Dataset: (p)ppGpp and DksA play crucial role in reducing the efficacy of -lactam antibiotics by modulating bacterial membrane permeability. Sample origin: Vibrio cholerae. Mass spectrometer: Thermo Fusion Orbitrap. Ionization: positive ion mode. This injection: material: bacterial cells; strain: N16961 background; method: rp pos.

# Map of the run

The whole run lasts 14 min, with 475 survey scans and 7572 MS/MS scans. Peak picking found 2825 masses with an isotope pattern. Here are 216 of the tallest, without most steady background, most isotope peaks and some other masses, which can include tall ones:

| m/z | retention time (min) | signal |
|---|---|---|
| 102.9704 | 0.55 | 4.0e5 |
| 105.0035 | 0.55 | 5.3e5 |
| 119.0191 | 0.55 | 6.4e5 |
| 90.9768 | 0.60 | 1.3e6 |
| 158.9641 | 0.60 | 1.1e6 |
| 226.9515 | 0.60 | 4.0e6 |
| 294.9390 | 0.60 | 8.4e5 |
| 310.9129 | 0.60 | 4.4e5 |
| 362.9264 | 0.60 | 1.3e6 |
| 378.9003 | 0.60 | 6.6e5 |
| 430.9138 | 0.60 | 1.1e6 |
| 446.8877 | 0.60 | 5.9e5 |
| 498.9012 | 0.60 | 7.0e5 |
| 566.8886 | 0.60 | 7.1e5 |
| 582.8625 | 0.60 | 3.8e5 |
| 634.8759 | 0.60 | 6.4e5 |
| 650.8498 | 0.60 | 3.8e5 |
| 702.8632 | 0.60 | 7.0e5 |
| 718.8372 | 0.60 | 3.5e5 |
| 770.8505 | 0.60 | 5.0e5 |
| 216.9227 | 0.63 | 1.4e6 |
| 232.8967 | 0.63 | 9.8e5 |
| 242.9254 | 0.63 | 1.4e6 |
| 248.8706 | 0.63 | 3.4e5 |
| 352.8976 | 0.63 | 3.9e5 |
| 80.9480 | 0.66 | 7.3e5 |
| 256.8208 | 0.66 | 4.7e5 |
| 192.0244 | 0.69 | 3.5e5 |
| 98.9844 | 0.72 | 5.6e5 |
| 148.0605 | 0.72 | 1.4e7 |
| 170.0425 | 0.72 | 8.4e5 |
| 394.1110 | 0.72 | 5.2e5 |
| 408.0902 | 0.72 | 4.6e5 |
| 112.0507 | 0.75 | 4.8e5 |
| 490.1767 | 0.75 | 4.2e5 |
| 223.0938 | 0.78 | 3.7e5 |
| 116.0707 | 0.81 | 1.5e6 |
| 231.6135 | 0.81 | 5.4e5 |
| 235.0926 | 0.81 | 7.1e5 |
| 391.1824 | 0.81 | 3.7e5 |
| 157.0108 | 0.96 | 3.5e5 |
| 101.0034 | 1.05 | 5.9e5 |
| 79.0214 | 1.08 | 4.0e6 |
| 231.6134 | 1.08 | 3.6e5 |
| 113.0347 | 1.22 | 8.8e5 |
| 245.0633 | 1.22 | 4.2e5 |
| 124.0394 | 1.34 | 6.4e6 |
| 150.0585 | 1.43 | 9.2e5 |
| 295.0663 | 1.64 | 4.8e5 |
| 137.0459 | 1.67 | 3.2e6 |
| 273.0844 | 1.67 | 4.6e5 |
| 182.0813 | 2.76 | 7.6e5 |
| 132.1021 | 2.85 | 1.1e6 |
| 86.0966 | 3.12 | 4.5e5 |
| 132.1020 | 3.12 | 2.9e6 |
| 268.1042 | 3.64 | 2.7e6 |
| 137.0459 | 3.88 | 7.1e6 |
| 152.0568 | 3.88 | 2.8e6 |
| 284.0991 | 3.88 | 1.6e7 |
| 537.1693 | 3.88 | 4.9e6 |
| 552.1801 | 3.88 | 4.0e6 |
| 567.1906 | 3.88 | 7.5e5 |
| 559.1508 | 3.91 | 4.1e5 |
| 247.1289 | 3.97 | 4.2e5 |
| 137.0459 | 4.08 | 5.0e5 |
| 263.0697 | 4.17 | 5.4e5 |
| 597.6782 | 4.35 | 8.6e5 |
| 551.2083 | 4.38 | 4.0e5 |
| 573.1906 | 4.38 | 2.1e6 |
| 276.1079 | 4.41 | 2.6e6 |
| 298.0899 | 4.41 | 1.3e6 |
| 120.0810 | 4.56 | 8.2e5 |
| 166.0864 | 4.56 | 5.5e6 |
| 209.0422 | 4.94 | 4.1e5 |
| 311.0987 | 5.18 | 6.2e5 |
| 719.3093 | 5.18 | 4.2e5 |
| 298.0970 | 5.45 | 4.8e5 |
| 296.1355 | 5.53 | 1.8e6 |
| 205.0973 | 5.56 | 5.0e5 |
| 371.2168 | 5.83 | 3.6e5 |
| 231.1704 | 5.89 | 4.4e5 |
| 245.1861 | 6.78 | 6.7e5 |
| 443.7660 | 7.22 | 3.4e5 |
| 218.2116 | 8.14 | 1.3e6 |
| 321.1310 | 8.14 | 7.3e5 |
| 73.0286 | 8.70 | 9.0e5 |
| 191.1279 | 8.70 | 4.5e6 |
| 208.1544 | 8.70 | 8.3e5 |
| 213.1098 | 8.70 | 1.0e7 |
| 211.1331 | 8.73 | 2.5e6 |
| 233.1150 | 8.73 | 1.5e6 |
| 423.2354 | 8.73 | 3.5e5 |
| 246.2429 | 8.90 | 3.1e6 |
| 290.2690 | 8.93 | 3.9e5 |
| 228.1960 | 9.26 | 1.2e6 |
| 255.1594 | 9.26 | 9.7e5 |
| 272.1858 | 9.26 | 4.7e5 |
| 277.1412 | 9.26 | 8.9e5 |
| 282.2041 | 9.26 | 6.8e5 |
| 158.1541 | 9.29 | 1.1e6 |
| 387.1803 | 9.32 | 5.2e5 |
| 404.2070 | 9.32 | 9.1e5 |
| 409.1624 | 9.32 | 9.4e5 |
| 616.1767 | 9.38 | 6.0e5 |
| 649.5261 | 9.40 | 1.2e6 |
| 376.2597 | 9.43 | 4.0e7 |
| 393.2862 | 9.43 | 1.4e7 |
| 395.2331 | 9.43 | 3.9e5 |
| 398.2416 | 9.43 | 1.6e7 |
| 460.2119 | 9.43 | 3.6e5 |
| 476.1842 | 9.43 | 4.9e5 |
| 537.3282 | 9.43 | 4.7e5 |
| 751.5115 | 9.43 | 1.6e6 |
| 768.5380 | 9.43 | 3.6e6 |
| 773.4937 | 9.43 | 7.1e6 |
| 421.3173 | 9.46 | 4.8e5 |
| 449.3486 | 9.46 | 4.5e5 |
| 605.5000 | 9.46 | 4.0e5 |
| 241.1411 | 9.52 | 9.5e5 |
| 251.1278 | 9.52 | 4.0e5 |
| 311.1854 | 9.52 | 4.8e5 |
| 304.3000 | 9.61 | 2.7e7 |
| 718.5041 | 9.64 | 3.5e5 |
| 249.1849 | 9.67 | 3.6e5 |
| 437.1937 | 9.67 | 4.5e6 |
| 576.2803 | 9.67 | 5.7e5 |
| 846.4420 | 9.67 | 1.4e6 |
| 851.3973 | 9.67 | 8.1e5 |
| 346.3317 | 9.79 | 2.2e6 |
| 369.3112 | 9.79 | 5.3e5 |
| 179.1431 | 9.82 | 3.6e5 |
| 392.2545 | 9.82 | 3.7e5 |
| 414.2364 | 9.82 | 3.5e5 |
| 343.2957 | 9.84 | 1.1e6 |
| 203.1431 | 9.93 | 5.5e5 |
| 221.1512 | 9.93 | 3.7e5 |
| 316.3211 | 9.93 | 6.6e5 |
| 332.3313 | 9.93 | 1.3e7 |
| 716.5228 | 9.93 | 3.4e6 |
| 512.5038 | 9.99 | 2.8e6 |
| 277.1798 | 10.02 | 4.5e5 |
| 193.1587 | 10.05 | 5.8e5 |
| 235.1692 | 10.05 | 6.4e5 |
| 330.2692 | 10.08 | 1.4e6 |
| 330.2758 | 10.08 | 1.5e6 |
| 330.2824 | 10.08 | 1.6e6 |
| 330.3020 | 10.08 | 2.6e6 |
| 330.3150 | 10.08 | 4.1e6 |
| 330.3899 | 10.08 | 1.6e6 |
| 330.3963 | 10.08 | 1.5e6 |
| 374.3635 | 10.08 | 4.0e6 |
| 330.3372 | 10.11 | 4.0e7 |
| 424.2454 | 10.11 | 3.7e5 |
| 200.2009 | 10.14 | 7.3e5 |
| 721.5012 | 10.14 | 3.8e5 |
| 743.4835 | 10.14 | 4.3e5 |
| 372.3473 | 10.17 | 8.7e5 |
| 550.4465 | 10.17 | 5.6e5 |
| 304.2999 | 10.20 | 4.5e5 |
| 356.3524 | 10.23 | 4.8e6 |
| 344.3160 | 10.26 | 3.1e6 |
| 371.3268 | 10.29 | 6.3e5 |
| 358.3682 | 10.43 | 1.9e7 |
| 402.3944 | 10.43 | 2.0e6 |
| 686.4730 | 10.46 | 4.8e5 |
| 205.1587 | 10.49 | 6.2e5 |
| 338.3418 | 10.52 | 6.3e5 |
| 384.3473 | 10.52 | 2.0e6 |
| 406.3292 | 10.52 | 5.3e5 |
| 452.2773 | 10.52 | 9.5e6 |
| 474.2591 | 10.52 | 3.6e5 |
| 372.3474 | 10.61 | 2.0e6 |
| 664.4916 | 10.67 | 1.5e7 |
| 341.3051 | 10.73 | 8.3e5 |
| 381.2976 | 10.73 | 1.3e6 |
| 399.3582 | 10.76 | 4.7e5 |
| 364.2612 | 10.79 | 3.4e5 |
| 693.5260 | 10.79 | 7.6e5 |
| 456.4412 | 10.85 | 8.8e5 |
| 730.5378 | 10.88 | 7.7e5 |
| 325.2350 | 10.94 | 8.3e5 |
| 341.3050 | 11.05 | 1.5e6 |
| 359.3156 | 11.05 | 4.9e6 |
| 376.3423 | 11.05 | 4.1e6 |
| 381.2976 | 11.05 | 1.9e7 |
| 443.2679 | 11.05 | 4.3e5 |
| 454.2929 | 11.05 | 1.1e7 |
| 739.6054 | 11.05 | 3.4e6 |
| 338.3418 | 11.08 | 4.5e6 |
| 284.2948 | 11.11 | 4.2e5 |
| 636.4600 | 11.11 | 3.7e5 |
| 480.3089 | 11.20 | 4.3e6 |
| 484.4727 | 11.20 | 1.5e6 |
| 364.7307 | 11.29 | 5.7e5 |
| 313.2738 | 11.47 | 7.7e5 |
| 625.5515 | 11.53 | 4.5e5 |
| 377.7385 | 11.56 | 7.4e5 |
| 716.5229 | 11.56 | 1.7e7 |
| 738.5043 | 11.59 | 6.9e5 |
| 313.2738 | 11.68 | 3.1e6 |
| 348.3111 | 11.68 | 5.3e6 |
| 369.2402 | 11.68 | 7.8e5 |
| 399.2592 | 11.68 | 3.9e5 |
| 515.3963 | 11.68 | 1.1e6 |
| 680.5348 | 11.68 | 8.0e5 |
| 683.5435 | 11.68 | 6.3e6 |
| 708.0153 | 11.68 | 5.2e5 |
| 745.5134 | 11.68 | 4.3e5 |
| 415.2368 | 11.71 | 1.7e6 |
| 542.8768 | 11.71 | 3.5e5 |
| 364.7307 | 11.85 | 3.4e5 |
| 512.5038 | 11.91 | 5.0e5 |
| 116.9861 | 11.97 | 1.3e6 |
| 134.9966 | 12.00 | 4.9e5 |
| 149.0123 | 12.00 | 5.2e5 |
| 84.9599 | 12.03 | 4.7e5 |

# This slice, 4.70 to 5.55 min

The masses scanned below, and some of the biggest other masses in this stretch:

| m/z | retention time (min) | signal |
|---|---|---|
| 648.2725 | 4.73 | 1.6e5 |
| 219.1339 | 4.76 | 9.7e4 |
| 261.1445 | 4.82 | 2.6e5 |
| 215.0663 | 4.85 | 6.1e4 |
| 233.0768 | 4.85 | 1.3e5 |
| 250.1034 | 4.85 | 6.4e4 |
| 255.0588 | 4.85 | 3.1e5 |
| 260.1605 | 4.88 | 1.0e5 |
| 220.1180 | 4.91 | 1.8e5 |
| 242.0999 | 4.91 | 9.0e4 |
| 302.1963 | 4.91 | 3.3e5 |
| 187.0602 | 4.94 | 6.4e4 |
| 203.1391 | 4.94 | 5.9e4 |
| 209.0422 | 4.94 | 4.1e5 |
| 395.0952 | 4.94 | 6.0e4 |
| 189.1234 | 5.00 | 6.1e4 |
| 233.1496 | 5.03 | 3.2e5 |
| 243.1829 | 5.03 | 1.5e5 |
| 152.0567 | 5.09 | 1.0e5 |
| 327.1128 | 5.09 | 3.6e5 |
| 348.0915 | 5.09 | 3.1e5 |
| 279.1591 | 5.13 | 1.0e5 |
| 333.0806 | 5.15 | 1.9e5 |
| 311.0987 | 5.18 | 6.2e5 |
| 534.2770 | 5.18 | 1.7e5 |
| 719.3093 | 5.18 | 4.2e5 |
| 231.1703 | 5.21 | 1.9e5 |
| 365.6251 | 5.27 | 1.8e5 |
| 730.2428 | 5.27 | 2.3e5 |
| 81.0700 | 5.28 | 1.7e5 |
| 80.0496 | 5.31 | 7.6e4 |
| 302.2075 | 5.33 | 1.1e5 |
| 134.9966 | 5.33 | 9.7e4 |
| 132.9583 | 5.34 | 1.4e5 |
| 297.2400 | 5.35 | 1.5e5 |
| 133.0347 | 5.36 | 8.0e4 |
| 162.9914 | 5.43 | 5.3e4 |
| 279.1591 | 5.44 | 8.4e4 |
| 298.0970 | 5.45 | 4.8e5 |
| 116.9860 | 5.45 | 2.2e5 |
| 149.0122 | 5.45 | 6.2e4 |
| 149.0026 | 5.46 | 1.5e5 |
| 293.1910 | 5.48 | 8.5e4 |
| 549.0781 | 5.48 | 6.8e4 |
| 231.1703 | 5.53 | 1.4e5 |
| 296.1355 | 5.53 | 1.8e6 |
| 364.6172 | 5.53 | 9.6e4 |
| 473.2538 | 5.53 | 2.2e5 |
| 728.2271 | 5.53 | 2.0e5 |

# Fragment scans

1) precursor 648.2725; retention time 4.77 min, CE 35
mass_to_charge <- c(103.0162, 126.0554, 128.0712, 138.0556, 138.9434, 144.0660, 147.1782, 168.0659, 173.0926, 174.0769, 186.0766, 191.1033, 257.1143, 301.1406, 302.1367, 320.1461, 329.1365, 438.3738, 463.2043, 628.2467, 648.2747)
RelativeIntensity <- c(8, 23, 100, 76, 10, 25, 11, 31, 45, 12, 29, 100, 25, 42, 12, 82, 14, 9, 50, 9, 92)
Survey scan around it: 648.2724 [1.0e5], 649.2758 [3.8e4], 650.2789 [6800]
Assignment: Ion C26H42N5O14+, likely [M+H]+ of C26H41N5O14; structure open.
Peaks: 126.0554 = C6H8NO2+ | 128.0712 = C6H10NO2+ | 138.0556 = C7H8NO2+ | 144.0660 = C6H10NO3+ | 168.0659 = C8H10NO3+ | 173.0926 = C7H13N2O3+ | 174.0769 = C7H12NO4+ | 186.0766 = C8H12NO4+ | 191.1033 = C7H15N2O4+ | 257.1143 = C11H17N2O5+ | 301.1406 = C13H21N2O6+ | 302.1367 = C12H20N3O6+ | 320.1461 = C12H22N3O7+ | 329.1365 = C14H21N2O7+ | 648.2747 = C26H42N5O14+ precursor
Chance of each structure: 21% CC(=O)NC1C2OCC(O2)C(O)C1OC(C)C(=O)NC(C)C(=O)NC(CCC(=O)NC(CCCC(N)C(=O)O)C(=O)O)C(=O)O as [M+H]+ | 13% CC(=O)NC1C(O)OC(CO)C(O)C1OC(C)C(=O)NC(C)C(=O)NC(CCC(=O)NC(CCCC(N)C(=O)O)C(=O)O)C(=O)O as [M+H-H2O]+ | 66% other

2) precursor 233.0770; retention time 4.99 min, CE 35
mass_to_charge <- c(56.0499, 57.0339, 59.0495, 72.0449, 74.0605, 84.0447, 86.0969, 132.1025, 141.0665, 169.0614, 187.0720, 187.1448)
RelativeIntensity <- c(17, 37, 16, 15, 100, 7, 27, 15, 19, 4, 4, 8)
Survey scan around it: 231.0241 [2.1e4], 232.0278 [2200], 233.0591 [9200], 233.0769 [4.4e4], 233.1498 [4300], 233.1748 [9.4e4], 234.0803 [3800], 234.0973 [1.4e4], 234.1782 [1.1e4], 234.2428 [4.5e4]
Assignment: Ion formula C8H13N2O6+; adduct and structure open. Likely class: Carboxylic acids and derivatives.
Peaks: 56.0499 = C3H6N+ | 57.0339 = C3H5O+ | 59.0495 = C3H7O+ | 72.0449 = C3H6NO+ | 74.0605 = C3H8NO+ | 84.0447 = C4H6NO+ | 86.0969 = C5H12N+ | 141.0665 = C6H9N2O2+ | 169.0614 = C7H9N2O3+ | 187.0720 = C7H11N2O4+
Chance of each structure for C8H12N2O6 [M+H]+: 18% CC(NC(=O)C(=O)NC(C)C(=O)O)C(=O)O | 82% other

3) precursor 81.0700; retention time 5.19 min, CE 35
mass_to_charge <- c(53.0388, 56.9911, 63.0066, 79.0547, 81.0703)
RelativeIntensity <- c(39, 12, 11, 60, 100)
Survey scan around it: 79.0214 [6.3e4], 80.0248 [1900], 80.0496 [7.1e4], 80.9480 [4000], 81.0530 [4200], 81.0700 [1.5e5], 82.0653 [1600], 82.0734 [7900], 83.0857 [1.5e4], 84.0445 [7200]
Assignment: Ion formula probably C6H9+. Possibly formed in the source.

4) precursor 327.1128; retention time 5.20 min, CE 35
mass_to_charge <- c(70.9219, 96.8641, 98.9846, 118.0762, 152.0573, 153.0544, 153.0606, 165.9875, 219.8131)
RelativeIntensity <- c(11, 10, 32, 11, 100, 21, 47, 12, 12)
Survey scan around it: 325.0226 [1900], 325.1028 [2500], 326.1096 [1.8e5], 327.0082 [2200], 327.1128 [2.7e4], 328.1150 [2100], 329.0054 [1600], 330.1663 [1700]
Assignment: Ion formula probably C12H16N5O6+. The selected precursor is its M+1 isotope peak.

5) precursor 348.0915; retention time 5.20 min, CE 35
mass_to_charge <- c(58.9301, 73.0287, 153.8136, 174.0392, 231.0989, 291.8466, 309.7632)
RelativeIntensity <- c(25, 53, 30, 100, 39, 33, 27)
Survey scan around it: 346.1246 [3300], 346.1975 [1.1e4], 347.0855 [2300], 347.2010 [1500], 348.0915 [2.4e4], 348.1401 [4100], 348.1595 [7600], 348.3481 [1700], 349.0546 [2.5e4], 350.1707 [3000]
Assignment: Ion formula probably C12H15N5NaO6+. This ion alone may not settle the call.
Peaks: 73.0287 = C3H5O2+ | 174.0392 = C5H5N5NaO+ | 231.0989 = C9H15N2O5+

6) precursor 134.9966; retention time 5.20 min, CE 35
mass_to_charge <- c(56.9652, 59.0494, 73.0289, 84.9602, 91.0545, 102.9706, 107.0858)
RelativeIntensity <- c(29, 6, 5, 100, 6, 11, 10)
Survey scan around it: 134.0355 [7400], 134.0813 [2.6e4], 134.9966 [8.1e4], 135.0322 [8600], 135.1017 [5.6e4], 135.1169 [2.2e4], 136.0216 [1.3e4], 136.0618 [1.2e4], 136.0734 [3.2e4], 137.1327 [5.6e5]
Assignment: Reads as inorganic or metal-containing ion. The spectrum may be mixed.

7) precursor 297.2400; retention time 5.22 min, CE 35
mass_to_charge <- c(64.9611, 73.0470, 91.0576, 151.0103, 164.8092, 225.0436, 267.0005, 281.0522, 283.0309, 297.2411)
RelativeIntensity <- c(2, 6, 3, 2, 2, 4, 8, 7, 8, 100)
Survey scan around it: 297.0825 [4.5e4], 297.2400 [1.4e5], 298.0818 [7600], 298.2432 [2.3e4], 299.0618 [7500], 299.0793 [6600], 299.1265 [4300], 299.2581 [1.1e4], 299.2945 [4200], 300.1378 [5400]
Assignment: Ion formula C16H34NaO3+; adduct and structure open. This ion alone may not settle the call.

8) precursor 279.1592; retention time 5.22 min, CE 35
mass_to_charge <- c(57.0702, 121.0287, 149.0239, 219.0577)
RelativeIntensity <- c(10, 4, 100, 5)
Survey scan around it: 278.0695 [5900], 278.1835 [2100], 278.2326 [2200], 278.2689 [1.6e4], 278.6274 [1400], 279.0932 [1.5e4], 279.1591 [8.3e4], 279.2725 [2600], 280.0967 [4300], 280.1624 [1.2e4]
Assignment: Likely Dibutyl phthalate, CCCCOC(=O)c1ccccc1C(=O)OCCCC or a close isomer (C16H22O4, [M+H]+). Likely class: Benzene and substituted derivatives.
Peaks: 57.0702 = C4H9+ | 121.0287 = C7H5O2+ | 149.0239 = C8H5O3+

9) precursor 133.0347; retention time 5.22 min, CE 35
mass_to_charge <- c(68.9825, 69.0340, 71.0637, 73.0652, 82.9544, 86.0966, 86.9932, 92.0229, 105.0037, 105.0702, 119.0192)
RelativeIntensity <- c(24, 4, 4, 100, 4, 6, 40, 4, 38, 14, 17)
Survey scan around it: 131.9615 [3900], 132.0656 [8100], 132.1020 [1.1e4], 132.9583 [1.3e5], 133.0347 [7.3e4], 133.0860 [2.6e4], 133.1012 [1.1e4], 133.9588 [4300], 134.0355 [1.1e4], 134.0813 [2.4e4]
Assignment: Probably not a sample metabolite as such: magnesium adduct ion, MgC3H9O4+. The spectrum may be mixed.

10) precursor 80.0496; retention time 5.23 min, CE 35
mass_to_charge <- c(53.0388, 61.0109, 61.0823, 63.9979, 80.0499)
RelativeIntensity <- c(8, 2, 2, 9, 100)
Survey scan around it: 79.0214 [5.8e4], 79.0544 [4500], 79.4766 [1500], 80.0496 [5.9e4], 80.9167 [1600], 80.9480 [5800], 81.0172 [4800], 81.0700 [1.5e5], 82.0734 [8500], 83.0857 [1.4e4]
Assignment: Ion formula probably C5H6N+.

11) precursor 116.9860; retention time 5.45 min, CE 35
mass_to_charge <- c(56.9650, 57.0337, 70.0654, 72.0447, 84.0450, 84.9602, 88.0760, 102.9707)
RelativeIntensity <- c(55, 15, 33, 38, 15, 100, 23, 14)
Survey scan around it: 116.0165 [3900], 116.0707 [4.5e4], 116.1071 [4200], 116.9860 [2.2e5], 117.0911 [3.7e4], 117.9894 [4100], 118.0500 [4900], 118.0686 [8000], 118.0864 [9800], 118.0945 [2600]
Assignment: Reads as inorganic or metal-containing ion. This scan alone may not settle the call.

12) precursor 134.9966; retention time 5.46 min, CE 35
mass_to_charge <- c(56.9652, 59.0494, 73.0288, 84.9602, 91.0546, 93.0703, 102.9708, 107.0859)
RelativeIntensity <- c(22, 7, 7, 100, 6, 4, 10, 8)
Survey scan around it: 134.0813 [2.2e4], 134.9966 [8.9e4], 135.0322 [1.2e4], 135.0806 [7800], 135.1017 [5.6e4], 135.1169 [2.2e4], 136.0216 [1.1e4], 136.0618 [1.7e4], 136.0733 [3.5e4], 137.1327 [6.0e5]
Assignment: Probably not a sample metabolite as such: calcium adduct ion, CaC2H7O4+. The spectrum may be mixed.

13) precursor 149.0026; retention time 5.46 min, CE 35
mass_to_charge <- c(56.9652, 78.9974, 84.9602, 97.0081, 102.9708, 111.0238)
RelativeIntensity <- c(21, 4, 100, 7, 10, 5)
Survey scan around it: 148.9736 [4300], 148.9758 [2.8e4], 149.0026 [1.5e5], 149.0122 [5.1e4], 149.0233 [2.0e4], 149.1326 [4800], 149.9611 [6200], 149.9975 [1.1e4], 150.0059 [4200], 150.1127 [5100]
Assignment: Probably not a sample metabolite as such: calcium adduct ion, CaC5H5N2O+.

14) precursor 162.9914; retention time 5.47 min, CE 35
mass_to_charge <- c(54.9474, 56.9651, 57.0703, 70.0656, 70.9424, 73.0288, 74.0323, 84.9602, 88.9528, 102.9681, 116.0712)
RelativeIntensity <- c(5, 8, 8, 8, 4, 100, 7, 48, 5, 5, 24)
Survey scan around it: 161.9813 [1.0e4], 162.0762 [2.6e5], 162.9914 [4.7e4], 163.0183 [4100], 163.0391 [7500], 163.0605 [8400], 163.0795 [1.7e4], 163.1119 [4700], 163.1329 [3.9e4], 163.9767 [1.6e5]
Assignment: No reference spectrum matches. No formula scored well. The spectrum may be mixed.

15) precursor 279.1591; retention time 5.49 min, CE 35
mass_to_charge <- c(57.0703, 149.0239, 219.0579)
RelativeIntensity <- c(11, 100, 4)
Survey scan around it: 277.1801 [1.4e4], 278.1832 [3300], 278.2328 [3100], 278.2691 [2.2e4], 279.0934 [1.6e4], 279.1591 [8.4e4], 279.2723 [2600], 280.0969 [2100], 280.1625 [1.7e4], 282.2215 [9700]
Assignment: Likely Dibutyl phthalate, CCCCOC(=O)c1ccccc1C(=O)OCCCC or a close isomer (C16H22O4, [M+H]+). Likely class: Benzene and substituted derivatives.
Peaks: 57.0703 = C4H9+ | 149.0239 = C8H5O3+

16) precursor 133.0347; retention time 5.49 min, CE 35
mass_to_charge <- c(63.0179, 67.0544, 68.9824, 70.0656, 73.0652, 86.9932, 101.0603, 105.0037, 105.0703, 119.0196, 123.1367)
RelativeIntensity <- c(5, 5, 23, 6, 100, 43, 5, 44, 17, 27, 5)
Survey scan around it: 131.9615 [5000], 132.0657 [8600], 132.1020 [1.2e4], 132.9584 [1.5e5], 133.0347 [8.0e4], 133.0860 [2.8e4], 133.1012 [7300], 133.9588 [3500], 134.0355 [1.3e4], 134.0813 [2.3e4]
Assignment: Probably not a sample metabolite as such: magnesium adduct ion, MgC3H9O4+. The spectrum may be mixed.

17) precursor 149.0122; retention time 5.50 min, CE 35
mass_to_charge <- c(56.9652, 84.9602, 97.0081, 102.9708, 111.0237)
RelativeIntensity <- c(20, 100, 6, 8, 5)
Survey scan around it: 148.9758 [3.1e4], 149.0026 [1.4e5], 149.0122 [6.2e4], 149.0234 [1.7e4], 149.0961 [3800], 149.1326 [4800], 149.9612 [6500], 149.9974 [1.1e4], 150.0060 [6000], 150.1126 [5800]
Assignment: Probably not a sample metabolite as such: calcium adduct ion, CaC3H9O4+. The spectrum may be mixed.

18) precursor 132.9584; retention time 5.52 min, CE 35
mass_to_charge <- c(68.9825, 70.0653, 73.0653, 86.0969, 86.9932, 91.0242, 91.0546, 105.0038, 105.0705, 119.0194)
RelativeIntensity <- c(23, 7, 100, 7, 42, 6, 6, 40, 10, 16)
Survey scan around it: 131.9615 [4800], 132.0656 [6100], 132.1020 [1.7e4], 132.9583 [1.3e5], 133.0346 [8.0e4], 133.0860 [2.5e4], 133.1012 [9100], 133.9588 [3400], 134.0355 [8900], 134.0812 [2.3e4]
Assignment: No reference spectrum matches. No formula scored well.

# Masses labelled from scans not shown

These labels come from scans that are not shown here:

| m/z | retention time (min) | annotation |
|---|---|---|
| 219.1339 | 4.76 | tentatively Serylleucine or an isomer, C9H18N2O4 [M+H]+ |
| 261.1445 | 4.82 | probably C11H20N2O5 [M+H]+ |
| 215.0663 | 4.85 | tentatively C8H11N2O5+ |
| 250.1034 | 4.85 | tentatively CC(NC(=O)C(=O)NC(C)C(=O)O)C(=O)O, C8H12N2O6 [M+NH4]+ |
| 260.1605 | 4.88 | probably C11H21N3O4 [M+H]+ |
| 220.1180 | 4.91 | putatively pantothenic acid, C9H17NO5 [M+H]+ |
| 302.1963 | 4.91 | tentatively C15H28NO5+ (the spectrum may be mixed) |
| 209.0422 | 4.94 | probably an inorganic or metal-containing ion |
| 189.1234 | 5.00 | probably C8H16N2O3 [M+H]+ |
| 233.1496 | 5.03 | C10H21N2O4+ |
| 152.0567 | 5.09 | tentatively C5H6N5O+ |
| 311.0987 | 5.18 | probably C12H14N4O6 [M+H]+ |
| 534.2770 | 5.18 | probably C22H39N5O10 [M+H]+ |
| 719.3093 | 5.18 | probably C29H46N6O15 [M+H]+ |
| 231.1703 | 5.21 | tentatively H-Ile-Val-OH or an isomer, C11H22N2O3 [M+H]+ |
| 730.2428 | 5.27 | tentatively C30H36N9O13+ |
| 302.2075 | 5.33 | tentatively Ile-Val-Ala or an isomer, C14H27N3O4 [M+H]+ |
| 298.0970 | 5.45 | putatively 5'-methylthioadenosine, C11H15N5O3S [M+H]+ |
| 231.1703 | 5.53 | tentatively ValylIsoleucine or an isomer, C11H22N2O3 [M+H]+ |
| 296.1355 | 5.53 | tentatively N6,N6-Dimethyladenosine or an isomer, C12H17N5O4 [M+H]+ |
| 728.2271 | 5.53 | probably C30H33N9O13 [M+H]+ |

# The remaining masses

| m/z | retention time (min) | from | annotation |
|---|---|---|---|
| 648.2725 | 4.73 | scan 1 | probably C26H41N5O14 [M+H]+ |
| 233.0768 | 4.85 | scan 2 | C8H13N2O6+ |
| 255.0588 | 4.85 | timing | probably [M+Na]+ of the molecule that gives 250.1034 (tentatively CC(NC(=O)C(=O)NC(C)C(=O)O)C(=O)O) |
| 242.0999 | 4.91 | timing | probably [M+Na]+ of the molecule that gives 220.1180 (putatively pantothenic acid) |
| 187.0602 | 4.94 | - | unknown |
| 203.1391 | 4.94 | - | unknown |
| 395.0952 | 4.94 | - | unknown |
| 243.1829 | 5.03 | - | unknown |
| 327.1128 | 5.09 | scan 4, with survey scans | probably an isotope peak of 326.1097 |
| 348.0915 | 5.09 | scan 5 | tentatively C12H15N5NaO6+ |
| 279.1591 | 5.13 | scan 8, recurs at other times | likely Dibutyl phthalate or an isomer, C16H22O4 [M+H]+, usually a lab contaminant (perhaps background, or a peak's tail) |
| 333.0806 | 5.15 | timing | probably [M+Na]+ of the molecule that gives 311.0987 (C12H14N4O6) |
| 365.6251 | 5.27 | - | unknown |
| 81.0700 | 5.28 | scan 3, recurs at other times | tentatively C6H9+ (perhaps background, or a peak's tail) |
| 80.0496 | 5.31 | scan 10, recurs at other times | tentatively C5H6N+ (perhaps background, or a peak's tail) |
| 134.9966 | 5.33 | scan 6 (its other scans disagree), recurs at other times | probably an inorganic or metal-containing ion (perhaps background, or a peak's tail) |
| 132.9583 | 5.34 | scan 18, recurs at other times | unknown (perhaps background, or a peak's tail) |
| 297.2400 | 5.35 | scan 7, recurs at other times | probably C16H34NaO3+ (perhaps background, or a peak's tail) |
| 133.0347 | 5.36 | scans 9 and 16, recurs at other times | probably a magnesium adduct ion (perhaps background, or a peak's tail) |
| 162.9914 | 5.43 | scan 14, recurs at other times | unknown (perhaps background, or a peak's tail) |
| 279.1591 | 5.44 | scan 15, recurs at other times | likely Dibutyl phthalate or an isomer, C16H22O4 [M+H]+, usually a lab contaminant (perhaps background, or a peak's tail) |
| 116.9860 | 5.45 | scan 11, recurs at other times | probably an inorganic or metal-containing ion (perhaps background, or a peak's tail) |
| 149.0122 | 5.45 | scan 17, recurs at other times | probably a calcium adduct ion (perhaps background, or a peak's tail) |
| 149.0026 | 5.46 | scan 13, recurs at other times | probably a calcium adduct ion (perhaps background, or a peak's tail) |
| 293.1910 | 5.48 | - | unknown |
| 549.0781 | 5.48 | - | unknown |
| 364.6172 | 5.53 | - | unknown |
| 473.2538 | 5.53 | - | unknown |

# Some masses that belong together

- At 4.85 min, 2 masses probably come from one molecule, tentatively CC(NC(=O)C(=O)NC(C)C(=O)O)C(=O)O (C8H12N2O6): 250.1034 [M+NH4]+ and 255.0588 [M+Na]+.
- At 4.91 min, 2 masses probably come from one molecule, putatively pantothenic acid (C9H17NO5): 220.1180 [M+H]+ and 242.0999 [M+Na]+.
- At 5.18 min, 2 masses probably come from one molecule, C12H14N4O6: 311.0987 [M+H]+ and 333.0806 [M+Na]+.